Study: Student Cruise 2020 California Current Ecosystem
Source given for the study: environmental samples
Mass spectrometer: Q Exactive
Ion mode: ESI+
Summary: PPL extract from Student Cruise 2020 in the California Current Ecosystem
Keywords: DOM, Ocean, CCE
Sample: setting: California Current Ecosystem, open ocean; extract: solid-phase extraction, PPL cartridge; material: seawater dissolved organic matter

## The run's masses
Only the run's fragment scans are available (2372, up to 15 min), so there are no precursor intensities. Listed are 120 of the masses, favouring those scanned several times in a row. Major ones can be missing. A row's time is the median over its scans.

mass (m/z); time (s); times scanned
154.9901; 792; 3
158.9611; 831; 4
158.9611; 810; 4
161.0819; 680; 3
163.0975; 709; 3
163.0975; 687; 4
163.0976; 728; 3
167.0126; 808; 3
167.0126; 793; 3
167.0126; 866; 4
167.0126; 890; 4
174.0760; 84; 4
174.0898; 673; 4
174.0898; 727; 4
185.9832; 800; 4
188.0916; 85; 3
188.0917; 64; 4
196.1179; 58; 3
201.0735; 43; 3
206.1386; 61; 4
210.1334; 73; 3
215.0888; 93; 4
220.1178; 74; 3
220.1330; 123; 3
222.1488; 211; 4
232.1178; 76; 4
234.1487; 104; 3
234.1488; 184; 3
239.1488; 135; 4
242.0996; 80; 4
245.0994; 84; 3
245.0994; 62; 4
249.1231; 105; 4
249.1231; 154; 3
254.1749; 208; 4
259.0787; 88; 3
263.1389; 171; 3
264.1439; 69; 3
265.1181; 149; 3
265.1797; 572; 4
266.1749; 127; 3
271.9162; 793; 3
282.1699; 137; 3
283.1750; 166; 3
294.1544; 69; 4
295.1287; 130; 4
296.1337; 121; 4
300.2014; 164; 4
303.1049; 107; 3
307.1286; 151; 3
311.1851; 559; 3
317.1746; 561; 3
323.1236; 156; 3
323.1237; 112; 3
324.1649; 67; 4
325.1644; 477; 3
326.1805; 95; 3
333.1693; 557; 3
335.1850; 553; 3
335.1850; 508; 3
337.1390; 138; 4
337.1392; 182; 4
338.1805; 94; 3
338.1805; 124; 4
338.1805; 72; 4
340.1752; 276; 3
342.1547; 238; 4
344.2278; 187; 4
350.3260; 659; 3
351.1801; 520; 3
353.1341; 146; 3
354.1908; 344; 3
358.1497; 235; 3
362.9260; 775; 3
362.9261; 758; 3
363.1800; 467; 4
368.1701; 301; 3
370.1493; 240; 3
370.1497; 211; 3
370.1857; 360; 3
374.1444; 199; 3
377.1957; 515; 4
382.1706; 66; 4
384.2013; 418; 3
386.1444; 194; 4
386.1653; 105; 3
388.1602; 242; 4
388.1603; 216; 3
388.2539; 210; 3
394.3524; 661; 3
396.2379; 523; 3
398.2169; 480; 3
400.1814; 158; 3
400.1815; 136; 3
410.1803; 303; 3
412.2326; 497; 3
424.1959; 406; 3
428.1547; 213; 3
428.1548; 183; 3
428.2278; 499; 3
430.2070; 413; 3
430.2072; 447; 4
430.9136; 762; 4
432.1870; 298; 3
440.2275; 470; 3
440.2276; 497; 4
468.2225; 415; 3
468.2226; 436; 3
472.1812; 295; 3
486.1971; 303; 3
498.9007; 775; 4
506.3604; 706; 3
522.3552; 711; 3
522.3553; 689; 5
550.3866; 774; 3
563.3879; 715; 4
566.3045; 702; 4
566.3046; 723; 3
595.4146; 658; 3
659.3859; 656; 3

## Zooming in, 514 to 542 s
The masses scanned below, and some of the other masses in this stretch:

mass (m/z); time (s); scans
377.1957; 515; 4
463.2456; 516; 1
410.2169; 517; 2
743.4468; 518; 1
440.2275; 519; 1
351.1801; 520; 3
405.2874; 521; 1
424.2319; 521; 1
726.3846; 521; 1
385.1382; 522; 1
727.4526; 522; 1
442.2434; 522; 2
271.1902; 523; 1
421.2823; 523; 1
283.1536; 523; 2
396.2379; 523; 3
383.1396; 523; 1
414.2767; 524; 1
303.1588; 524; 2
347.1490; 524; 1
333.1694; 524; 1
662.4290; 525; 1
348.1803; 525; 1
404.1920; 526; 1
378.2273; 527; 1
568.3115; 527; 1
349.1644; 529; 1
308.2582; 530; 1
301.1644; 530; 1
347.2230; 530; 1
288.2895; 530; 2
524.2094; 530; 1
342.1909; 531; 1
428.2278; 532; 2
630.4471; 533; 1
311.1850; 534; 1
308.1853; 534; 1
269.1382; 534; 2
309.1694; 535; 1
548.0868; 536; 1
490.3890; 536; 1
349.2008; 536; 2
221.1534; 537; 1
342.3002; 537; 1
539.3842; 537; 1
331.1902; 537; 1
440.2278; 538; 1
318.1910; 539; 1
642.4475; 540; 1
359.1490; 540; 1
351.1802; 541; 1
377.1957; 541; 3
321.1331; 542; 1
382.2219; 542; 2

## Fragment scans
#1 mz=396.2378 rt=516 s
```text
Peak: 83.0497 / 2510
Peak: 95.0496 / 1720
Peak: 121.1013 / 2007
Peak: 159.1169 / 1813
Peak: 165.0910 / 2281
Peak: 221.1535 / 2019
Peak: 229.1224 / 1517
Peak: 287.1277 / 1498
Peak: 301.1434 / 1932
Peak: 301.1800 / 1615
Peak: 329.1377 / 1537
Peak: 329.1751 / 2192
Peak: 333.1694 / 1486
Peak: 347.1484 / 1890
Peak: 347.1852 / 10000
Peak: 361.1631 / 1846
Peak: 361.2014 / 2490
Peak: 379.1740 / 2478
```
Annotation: Likely formula C21H30O6 ([M+NH4]+, ion C21H34NO6+).
Peaks: 83.0497 = C5H7O+; 95.0496 = C6H7O+; 121.1013 = C9H13+; 159.1169 = C12H15+; 165.0910 = C10H13O2+; 221.1535 = C14H21O2+; 301.1434 = C18H21O4+; 301.1800 = C19H25O3+; 329.1751 = C20H25O4+; 333.1694 = C19H25O5+; 347.1852 = C20H27O5+; 361.2014 = C21H29O5+ (loss of H2O + NH3)

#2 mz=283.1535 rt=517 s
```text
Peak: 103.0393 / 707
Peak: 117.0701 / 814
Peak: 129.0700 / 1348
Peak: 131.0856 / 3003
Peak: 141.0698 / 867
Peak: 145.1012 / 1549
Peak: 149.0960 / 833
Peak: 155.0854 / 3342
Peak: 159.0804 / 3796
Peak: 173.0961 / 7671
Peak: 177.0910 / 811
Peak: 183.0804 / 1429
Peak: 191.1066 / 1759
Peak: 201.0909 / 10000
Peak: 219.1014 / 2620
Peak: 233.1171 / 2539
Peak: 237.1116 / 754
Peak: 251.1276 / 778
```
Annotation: Likely formula C15H22O5 ([M+H]+, ion C15H23O5+).
Peaks: 103.0393 = C4H7O3+; 117.0701 = C9H9+; 129.0700 = C10H9+; 131.0856 = C10H11+; 141.0698 = C11H9+; 145.1012 = C11H13+; 149.0960 = C10H13O+; 155.0854 = C12H11+; 173.0961 = C12H13O+; 177.0910 = C11H13O2+; 183.0804 = C13H11O+; 191.1066 = C12H15O2+ (loss of C3H8O3); 201.0909 = C13H13O2+; 219.1014 = C13H15O3+; 233.1171 = C14H17O3+; 251.1276 = C14H19O4+ (loss of CH4O)

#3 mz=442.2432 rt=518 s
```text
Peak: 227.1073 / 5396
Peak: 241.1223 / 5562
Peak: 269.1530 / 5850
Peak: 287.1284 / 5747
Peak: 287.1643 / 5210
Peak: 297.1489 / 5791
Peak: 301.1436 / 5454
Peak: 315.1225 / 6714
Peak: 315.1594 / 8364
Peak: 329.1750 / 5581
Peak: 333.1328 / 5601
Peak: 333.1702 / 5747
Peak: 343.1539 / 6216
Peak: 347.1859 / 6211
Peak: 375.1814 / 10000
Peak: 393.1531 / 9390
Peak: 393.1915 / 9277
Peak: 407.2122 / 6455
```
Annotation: Likely formula C22H32O8 ([M+NH4]+, ion C22H36NO8+).
Peaks: 227.1073 = C15H15O2+; 241.1223 = C16H17O2+; 297.1489 = C19H21O3+; 315.1594 = C19H23O4+; 329.1750 = C20H25O4+; 333.1702 = C19H25O5+; 343.1539 = C20H23O5+; 347.1859 = C20H27O5+; 375.1814 = C21H27O6+; 393.1915 = C21H29O7+

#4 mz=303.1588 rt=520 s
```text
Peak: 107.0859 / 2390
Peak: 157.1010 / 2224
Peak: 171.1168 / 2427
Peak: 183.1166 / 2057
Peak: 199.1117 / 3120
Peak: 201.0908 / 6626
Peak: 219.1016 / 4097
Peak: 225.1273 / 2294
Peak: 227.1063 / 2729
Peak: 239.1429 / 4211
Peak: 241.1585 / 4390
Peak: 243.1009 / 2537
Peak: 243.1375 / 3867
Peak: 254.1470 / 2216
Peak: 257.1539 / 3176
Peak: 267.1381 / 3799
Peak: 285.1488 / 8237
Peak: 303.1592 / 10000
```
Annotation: Composition C18H23O4+; not identified further.
Peaks: 107.0859 = C8H11+; 157.1010 = C12H13+; 171.1168 = C13H15+; 183.1166 = C14H15+; 199.1117 = C14H15O+; 201.0908 = C13H13O2+; 219.1016 = C13H15O3+ (loss of C5H8O); 225.1273 = C16H17O+ (loss of C2H6O3); 239.1429 = C17H19O+ (loss of CH2O2 + H2O); 241.1585 = C17H21O+ (loss of CH2O3); 257.1539 = C17H21O2+ (loss of CH2O2); 267.1381 = C18H19O2+ (loss of 2 H2O); 285.1488 = C18H21O3+ (loss of H2O); 303.1592 = C18H23O4+ precursor

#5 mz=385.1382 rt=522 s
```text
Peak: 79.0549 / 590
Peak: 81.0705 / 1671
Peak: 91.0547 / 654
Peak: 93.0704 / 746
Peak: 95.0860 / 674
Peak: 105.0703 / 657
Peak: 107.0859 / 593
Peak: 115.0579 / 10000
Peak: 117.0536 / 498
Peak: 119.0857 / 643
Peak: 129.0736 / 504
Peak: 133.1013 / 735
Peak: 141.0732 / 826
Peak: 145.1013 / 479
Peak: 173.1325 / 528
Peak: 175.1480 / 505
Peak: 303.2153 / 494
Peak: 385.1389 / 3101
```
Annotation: Fragments with one fitting formula: 173.1325 C13H17+, 133.1013 C10H13+, 119.0857 C9H11+, 107.0859 C8H11+, 105.0703 C8H9+, 95.0860 C7H11+, 93.0704 C7H9+, 91.0547 C7H7+, 81.0705 C6H9+, 79.0549 C6H7+. Formula candidates: C23H26ClOS+, score 0.13. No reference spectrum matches.

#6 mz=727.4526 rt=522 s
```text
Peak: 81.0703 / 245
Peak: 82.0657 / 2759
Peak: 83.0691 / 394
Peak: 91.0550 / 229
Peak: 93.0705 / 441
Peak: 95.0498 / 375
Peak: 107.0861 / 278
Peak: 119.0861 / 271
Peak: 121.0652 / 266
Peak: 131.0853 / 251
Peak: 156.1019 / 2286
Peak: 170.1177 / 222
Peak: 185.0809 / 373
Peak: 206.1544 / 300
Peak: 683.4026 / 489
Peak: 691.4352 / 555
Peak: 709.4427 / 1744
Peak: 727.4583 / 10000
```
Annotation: Precursor loses 2 H2O to 691.4352. Formula candidates: C41H63N2O9+, score 0.53. The first would be C41H62N2O9 as [M+H]+. If C41H63N2O9+: peaks explained: 709.4427 C41H61N2O8+, 691.4352 C41H59N2O7+, 206.1544 C13H20NO+, 185.0809 C9H13O4+, 170.1177 C9H16NO2+, 156.1019 C8H14NO2+, 131.0853 C10H11+, 121.0652 C8H9O+, 119.0861 C9H11+, 107.0861 C8H11+, 95.0498 C6H7O+, 93.0705 C7H9+, 91.0550 C7H7+, 82.0657 C5H8N+, 81.0703 C6H9+. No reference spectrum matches.

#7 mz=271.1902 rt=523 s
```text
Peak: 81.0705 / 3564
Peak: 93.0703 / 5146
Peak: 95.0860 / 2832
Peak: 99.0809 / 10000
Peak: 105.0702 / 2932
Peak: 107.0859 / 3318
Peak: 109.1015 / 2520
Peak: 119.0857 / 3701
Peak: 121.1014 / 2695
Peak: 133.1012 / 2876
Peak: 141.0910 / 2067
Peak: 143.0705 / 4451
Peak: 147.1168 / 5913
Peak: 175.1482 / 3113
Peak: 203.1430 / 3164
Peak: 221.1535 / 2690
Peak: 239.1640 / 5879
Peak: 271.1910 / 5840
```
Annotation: Likely formula C15H26O4 ([M+H]+, ion C15H27O4+).
Peaks: 81.0705 = C6H9+; 93.0703 = C7H9+; 95.0860 = C7H11+; 99.0809 = C6H11O+; 105.0702 = C8H9+; 107.0859 = C8H11+; 109.1015 = C8H13+; 119.0857 = C9H11+; 121.1014 = C9H13+; 133.1012 = C10H13+; 141.0910 = C8H13O2+; 143.0705 = C7H11O3+; 147.1168 = C11H15+; 175.1482 = C13H19+; 203.1430 = C14H19O+; 221.1535 = C14H21O2+; 239.1640 = C14H23O3+ (loss of CH4O); 271.1910 = C15H27O4+ precursor

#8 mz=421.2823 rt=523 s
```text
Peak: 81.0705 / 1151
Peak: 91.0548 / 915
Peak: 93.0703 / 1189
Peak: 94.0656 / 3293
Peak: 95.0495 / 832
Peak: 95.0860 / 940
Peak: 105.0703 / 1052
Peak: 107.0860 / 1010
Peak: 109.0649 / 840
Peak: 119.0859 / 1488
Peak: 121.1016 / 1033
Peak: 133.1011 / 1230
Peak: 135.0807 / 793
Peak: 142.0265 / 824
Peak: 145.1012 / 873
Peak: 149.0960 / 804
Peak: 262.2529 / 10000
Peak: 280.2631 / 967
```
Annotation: Ion formula probably C20H42N2O5P+.
Peaks: 81.0705 = C6H9+; 91.0548 = C7H7+; 93.0703 = C7H9+; 94.0656 = C6H8N+; 95.0495 = C6H7O+; 95.0860 = C7H11+; 105.0703 = C8H9+; 107.0860 = C8H11+; 109.0649 = C7H9O+; 119.0859 = C9H11+; 121.1016 = C9H13+; 133.1011 = C10H13+; 135.0807 = C9H11O+; 142.0265 = C2H9NO4P+; 145.1012 = C11H13+; 149.0960 = C10H13O+; 262.2529 = C18H32N+

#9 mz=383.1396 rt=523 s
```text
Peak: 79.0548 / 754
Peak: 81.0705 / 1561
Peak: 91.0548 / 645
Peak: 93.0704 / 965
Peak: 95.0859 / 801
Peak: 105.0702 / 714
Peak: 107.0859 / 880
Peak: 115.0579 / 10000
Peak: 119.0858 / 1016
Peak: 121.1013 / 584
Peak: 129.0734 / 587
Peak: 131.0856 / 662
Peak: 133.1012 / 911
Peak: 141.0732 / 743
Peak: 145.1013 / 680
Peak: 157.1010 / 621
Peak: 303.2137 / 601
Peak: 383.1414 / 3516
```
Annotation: Fragments with one fitting formula: 157.1010 C12H13+, 145.1013 C11H13+, 133.1012 C10H13+, 131.0856 C10H11+, 121.1013 C9H13+, 119.0858 C9H11+, 107.0859 C8H11+, 105.0702 C8H9+, 95.0859 C7H11+, 93.0704 C7H9+, 91.0548 C7H7+, 81.0705 C6H9+, 79.0548 C6H7+. Formula candidates: C19H24N2NaO3S+, score 0.09. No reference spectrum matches.

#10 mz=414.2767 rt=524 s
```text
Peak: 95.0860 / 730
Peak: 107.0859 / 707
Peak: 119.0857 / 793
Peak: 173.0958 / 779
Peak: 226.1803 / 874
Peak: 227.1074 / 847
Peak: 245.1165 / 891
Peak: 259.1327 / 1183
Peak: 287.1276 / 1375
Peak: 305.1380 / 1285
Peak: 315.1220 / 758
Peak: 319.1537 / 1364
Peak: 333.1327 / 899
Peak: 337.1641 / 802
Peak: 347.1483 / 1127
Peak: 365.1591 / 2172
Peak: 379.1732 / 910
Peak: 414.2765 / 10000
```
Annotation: Fragments with one fitting formula: 119.0857 C9H11+, 107.0859 C8H11+, 95.0860 C7H11+. No confident formula. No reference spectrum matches.

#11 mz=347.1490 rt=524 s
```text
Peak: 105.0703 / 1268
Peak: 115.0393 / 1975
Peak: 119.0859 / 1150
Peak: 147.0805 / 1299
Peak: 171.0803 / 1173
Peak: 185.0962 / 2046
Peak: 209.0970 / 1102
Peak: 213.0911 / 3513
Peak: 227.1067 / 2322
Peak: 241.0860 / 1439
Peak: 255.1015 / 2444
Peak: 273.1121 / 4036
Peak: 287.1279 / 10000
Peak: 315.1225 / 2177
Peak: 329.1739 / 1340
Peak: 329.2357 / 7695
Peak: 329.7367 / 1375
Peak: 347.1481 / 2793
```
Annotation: Composition C19H23O6+; not identified further. Possibly formed in the source.
Peaks: 105.0703 = C8H9+; 115.0393 = C5H7O3+; 119.0859 = C9H11+; 147.0805 = C10H11O+; 171.0803 = C12H11O+; 185.0962 = C13H13O+; 209.0970 = C15H13O+; 213.0911 = C14H13O2+; 227.1067 = C15H15O2+; 241.0860 = C15H13O3+; 255.1015 = C16H15O3+ (loss of C3H8O3); 273.1121 = C16H17O4+ (loss of C3H6O2); 287.1279 = C17H19O4+ (loss of C2H4O2); 315.1225 = C18H19O5+ (loss of CH4O); 347.1481 = C19H23O6+ precursor

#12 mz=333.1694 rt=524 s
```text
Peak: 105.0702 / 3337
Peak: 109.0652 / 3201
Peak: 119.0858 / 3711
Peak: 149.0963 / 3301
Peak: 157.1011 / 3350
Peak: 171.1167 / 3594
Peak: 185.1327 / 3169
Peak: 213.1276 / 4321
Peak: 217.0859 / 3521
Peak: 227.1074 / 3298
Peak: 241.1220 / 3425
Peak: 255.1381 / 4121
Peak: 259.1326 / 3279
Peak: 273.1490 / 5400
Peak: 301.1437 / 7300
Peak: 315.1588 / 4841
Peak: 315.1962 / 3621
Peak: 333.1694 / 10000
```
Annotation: Composition C19H25O5+; not identified further.
Peaks: 105.0702 = C8H9+; 109.0652 = C7H9O+; 119.0858 = C9H11+; 149.0963 = C10H13O+; 157.1011 = C12H13+; 171.1167 = C13H15+; 185.1327 = C14H17+; 213.1276 = C15H17O+; 217.0859 = C13H13O3+; 227.1074 = C15H15O2+; 255.1381 = C17H19O2+ (loss of C2H6O3); 273.1490 = C17H21O3+ (loss of C2H4O2); 301.1437 = C18H21O4+ (loss of CH4O); 333.1694 = C19H25O5+ precursor

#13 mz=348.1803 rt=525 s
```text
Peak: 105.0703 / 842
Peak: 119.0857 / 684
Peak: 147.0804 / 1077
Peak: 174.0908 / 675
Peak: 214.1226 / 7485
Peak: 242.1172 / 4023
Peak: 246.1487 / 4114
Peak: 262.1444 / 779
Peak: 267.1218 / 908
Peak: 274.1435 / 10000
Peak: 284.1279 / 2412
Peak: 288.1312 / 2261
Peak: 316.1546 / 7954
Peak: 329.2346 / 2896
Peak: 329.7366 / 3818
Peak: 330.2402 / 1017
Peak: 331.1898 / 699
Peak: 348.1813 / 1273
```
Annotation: Likely formula C19H25NO5 ([M+H]+, ion C19H26NO5+).

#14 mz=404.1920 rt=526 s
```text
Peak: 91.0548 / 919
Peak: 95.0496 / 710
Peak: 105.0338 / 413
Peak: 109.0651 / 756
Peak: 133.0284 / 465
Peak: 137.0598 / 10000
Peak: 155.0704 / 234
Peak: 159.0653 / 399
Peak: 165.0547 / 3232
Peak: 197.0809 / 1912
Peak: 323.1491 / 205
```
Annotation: Ion formula probably C18H30NO9+.
Peaks: 91.0548 = C7H7+; 95.0496 = C6H7O+; 105.0338 = C7H5O+; 109.0651 = C7H9O+; 133.0284 = C8H5O2+; 137.0598 = C8H9O2+; 165.0547 = C9H9O3+; 197.0809 = C10H13O4+

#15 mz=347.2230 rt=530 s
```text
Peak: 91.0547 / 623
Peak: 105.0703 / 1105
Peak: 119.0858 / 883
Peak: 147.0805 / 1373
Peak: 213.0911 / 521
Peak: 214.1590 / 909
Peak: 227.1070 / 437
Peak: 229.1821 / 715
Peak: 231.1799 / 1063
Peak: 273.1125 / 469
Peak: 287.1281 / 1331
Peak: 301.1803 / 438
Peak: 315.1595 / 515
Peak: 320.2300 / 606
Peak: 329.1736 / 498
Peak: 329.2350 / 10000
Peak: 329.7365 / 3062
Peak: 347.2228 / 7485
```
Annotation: Ion formula probably C21H31O4+. Some main peaks are unassigned, so the spectrum may be mixed.

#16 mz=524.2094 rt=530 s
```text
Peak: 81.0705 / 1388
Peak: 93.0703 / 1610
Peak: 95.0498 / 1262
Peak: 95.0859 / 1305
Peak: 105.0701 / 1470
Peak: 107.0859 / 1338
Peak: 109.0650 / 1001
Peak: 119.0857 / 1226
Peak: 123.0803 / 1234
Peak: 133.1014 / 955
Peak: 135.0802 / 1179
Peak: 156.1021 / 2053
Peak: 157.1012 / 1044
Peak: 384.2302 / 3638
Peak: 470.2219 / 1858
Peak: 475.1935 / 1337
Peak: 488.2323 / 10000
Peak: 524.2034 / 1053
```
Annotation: Ion formula probably C23H35NNaO11+. Another ion of the same compound would help confirm this.

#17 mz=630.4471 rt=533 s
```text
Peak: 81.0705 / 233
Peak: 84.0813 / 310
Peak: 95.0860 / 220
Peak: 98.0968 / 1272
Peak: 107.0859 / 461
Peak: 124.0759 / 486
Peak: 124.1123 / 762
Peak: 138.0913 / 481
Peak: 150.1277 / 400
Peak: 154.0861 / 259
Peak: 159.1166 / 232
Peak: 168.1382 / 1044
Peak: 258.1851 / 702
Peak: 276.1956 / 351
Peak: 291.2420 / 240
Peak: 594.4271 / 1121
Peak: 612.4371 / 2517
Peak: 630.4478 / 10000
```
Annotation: Likely formula C36H59N3O6 ([M+H]+, ion C36H60N3O6+).
Peaks: 81.0705 = C6H9+; 84.0813 = C5H10N+; 95.0860 = C7H11+; 98.0968 = C6H12N+; 107.0859 = C8H11+; 124.0759 = C7H10NO+; 124.1123 = C8H14N+; 138.0913 = C8H12NO+; 150.1277 = C10H16N+; 154.0861 = C8H12NO2+; 159.1166 = C12H15+; 168.1382 = C10H18NO+; 258.1851 = C17H24NO+; 276.1956 = C17H26NO2+; 594.4271 = C36H56N3O4+ (loss of 2 H2O); 612.4371 = C36H58N3O5+ (loss of H2O); 630.4478 = C36H60N3O6+ precursor

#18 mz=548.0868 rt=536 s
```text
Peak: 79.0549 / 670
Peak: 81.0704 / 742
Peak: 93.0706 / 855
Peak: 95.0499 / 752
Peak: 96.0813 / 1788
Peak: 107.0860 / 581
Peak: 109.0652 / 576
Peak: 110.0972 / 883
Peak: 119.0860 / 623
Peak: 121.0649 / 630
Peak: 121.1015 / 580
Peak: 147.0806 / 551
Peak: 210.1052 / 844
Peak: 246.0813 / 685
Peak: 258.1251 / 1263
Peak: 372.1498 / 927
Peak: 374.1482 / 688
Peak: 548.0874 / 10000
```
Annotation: Fragments with one fitting formula: 121.1015 C9H13+, 121.0649 C8H9O+, 119.0860 C9H11+, 110.0972 C7H12N+, 109.0652 C7H9O+, 107.0860 C8H11+, 96.0813 C6H10N+, 95.0499 C6H7O+, 93.0706 C7H9+, 81.0704 C6H9+, 79.0549 C6H7+. No confident formula. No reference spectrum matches.

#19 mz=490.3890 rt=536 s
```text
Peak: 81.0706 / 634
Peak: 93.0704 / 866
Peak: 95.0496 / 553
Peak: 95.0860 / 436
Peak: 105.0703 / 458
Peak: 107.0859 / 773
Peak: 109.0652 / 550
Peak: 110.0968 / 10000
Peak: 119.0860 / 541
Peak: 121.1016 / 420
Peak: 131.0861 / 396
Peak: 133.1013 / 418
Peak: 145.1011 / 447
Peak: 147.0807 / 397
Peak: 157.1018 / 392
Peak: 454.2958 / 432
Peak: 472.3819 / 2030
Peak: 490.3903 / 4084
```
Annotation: Composition C30H52NO4+; not identified further.
Peaks: 81.0706 = C6H9+; 93.0704 = C7H9+; 95.0496 = C6H7O+; 95.0860 = C7H11+; 105.0703 = C8H9+; 107.0859 = C8H11+; 109.0652 = C7H9O+; 110.0968 = C7H12N+; 119.0860 = C9H11+; 121.1016 = C9H13+; 133.1013 = C10H13+; 145.1011 = C11H13+; 490.3903 = C30H52NO4+ precursor

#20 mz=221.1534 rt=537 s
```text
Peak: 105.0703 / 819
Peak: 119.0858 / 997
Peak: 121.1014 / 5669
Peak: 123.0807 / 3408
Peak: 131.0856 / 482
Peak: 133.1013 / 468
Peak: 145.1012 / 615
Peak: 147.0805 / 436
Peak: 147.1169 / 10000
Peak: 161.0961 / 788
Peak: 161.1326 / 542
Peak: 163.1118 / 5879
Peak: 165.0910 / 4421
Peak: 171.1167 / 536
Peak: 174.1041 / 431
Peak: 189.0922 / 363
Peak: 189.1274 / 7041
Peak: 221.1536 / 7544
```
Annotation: Composition C14H21O2+; not identified further.
Peaks: 105.0703 = C8H9+; 119.0858 = C9H11+; 121.1014 = C9H13+; 123.0807 = C8H11O+ (loss of C6H10O); 131.0856 = C10H11+ (loss of C4H10O2); 133.1013 = C10H13+ (loss of C4H8O2); 145.1012 = C11H13+ (loss of C3H8O2); 147.0805 = C10H11O+ (loss of C4H10O); 147.1169 = C11H15+ (loss of C3H6O2); 161.0961 = C11H13O+ (loss of C3H8O); 161.1326 = C12H17+ (loss of C2H4O2); 163.1118 = C11H15O+ (loss of C3H6O); 165.0910 = C10H13O2+ (loss of C4H8); 171.1167 = C13H15+; 189.1274 = C13H17O+ (loss of CH4O); 221.1536 = C14H21O2+ precursor

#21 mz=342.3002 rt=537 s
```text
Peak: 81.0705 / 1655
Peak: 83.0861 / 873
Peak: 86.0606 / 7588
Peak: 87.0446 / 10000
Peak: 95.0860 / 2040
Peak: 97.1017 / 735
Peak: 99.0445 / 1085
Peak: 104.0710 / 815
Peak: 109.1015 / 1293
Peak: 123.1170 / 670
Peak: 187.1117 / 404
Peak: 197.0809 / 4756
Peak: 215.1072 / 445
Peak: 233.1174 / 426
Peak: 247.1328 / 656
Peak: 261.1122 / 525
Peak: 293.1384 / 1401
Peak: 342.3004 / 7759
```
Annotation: Likely formula C20H39NO3 ([M+H]+, ion C20H40NO3+).
Peaks: 81.0705 = C6H9+; 83.0861 = C6H11+; 86.0606 = C4H8NO+; 87.0446 = C4H7O2+; 95.0860 = C7H11+; 97.1017 = C7H13+; 99.0445 = C5H7O2+; 104.0710 = C4H10NO2+; 109.1015 = C8H13+; 123.1170 = C9H15+; 342.3004 = C20H40NO3+ precursor

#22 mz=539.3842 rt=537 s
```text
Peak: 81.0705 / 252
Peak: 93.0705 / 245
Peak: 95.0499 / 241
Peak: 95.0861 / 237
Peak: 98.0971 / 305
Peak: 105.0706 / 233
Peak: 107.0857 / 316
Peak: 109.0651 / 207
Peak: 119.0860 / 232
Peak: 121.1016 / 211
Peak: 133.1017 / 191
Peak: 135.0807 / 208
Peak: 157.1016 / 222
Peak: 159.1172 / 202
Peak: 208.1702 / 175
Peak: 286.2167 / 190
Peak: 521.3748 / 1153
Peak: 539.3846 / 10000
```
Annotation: Ion formula probably C33H51N2O4+.
Peaks: 81.0705 = C6H9+; 93.0705 = C7H9+; 95.0499 = C6H7O+; 95.0861 = C7H11+; 98.0971 = C6H12N+; 105.0706 = C8H9+; 107.0857 = C8H11+; 109.0651 = C7H9O+; 119.0860 = C9H11+; 121.1016 = C9H13+; 133.1017 = C10H13+; 135.0807 = C9H11O+; 157.1016 = C12H13+; 159.1172 = C12H15+; 208.1702 = C13H22NO+; 286.2167 = C19H28NO+; 521.3748 = C33H49N2O3+ (loss of H2O); 539.3846 = C33H51N2O4+ precursor

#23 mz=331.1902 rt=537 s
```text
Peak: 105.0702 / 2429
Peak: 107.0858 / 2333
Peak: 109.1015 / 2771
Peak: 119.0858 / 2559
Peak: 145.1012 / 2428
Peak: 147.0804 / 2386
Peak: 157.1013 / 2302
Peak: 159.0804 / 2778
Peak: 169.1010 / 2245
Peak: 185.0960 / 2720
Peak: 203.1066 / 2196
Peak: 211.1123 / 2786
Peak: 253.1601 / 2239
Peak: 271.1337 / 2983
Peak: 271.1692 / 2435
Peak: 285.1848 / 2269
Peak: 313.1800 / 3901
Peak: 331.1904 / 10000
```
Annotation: Composition C20H27O4+; not identified further.
Peaks: 105.0702 = C8H9+; 107.0858 = C8H11+; 109.1015 = C8H13+; 119.0858 = C9H11+; 145.1012 = C11H13+; 147.0804 = C10H11O+; 157.1013 = C12H13+; 159.0804 = C11H11O+; 169.1010 = C13H13+; 185.0960 = C13H13O+; 203.1066 = C13H15O2+; 211.1123 = C15H15O+; 253.1601 = C18H21O+ (loss of C2H6O3); 271.1337 = C17H19O3+ (loss of C3H8O); 271.1692 = C18H23O2+ (loss of C2H4O2); 285.1848 = C19H25O2+ (loss of CH2O2); 313.1800 = C20H25O3+ (loss of H2O); 331.1904 = C20H27O4+ precursor

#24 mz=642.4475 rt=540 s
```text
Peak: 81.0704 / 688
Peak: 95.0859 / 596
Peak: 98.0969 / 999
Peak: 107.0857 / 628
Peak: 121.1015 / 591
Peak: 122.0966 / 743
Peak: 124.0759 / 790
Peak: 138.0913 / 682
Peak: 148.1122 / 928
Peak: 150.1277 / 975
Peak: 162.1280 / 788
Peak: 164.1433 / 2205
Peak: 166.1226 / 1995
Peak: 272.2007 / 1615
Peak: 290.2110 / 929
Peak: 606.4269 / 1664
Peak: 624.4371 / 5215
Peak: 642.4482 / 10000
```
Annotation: Ion formula probably C37H60N3O6+.
Peaks: 81.0704 = C6H9+; 95.0859 = C7H11+; 98.0969 = C6H12N+; 107.0857 = C8H11+; 121.1015 = C9H13+; 122.0966 = C8H12N+; 124.0759 = C7H10NO+; 138.0913 = C8H12NO+; 148.1122 = C10H14N+; 150.1277 = C10H16N+; 162.1280 = C11H16N+; 164.1433 = C11H18N+; 166.1226 = C10H16NO+; 272.2007 = C18H26NO+; 606.4269 = C37H56N3O4+ (loss of 2 H2O); 624.4371 = C37H58N3O5+ (loss of H2O); 642.4482 = C37H60N3O6+ precursor

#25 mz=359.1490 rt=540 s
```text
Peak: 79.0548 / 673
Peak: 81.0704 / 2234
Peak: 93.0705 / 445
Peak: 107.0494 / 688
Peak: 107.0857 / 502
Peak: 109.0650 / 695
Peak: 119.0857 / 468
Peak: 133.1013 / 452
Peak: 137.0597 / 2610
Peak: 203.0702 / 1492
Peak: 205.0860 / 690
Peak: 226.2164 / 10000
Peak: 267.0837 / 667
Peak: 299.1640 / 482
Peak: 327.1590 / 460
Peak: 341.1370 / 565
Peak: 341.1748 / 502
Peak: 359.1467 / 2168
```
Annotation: Composition C20H23O6+; not identified further.

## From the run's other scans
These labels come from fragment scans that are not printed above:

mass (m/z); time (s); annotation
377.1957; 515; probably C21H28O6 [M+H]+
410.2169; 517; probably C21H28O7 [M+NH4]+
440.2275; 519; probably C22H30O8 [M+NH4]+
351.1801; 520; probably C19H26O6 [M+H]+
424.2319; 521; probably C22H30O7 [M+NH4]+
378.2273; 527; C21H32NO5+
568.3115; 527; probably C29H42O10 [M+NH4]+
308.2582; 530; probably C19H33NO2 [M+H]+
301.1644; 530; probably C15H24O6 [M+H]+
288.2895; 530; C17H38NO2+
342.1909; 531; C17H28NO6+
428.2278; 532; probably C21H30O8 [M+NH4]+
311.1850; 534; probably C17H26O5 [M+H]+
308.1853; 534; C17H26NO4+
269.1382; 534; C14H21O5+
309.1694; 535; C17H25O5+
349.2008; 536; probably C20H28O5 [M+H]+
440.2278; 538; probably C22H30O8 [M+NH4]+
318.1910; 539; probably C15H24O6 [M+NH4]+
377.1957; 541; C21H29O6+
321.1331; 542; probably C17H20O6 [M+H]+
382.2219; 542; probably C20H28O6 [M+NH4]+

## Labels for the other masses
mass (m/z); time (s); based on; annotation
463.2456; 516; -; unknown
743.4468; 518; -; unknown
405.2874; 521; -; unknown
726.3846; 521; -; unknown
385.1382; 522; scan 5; unknown
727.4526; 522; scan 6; unknown
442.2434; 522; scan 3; probably C22H32O8 [M+NH4]+
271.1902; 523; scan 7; probably C15H26O4 [M+H]+
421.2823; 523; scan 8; tentatively C20H42N2O5P+
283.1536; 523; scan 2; probably C15H22O5 [M+H]+
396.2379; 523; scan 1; probably C21H30O6 [M+NH4]+
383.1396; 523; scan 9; unknown
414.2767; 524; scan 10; unknown
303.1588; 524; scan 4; C18H23O4+
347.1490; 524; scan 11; probably C19H23O6+
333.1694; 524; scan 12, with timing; probably [M+H-H2O]+ of the molecule that gives 351.1801 (C19H26O6)
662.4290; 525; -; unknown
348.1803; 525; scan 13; probably C19H25NO5 [M+H]+
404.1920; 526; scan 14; tentatively C18H30NO9+
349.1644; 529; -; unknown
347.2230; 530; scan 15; tentatively C21H31O4+ (the spectrum may be mixed)
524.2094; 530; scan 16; tentatively C23H35NNaO11+
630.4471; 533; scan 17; probably C36H59N3O6 [M+H]+
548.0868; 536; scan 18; unknown
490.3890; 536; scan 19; C30H52NO4+
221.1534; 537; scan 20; C14H21O2+
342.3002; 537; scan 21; probably C20H39NO3 [M+H]+
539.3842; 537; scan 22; tentatively C33H51N2O4+
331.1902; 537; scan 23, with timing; probably [M+H-H2O]+ of the molecule that gives 349.2008 (C20H28O5)
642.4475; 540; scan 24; tentatively C37H60N3O6+
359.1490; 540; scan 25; probably C20H23O6+
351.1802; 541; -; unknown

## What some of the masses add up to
- At 520 s, 2 masses probably come from one molecule, C19H26O6: 351.1801 [M+H]+ and 333.1694 [M+H-H2O]+.
- At 536 s, 2 masses probably come from one molecule, C20H28O5: 349.2008 [M+H]+ and 331.1902 [M+H-H2O]+.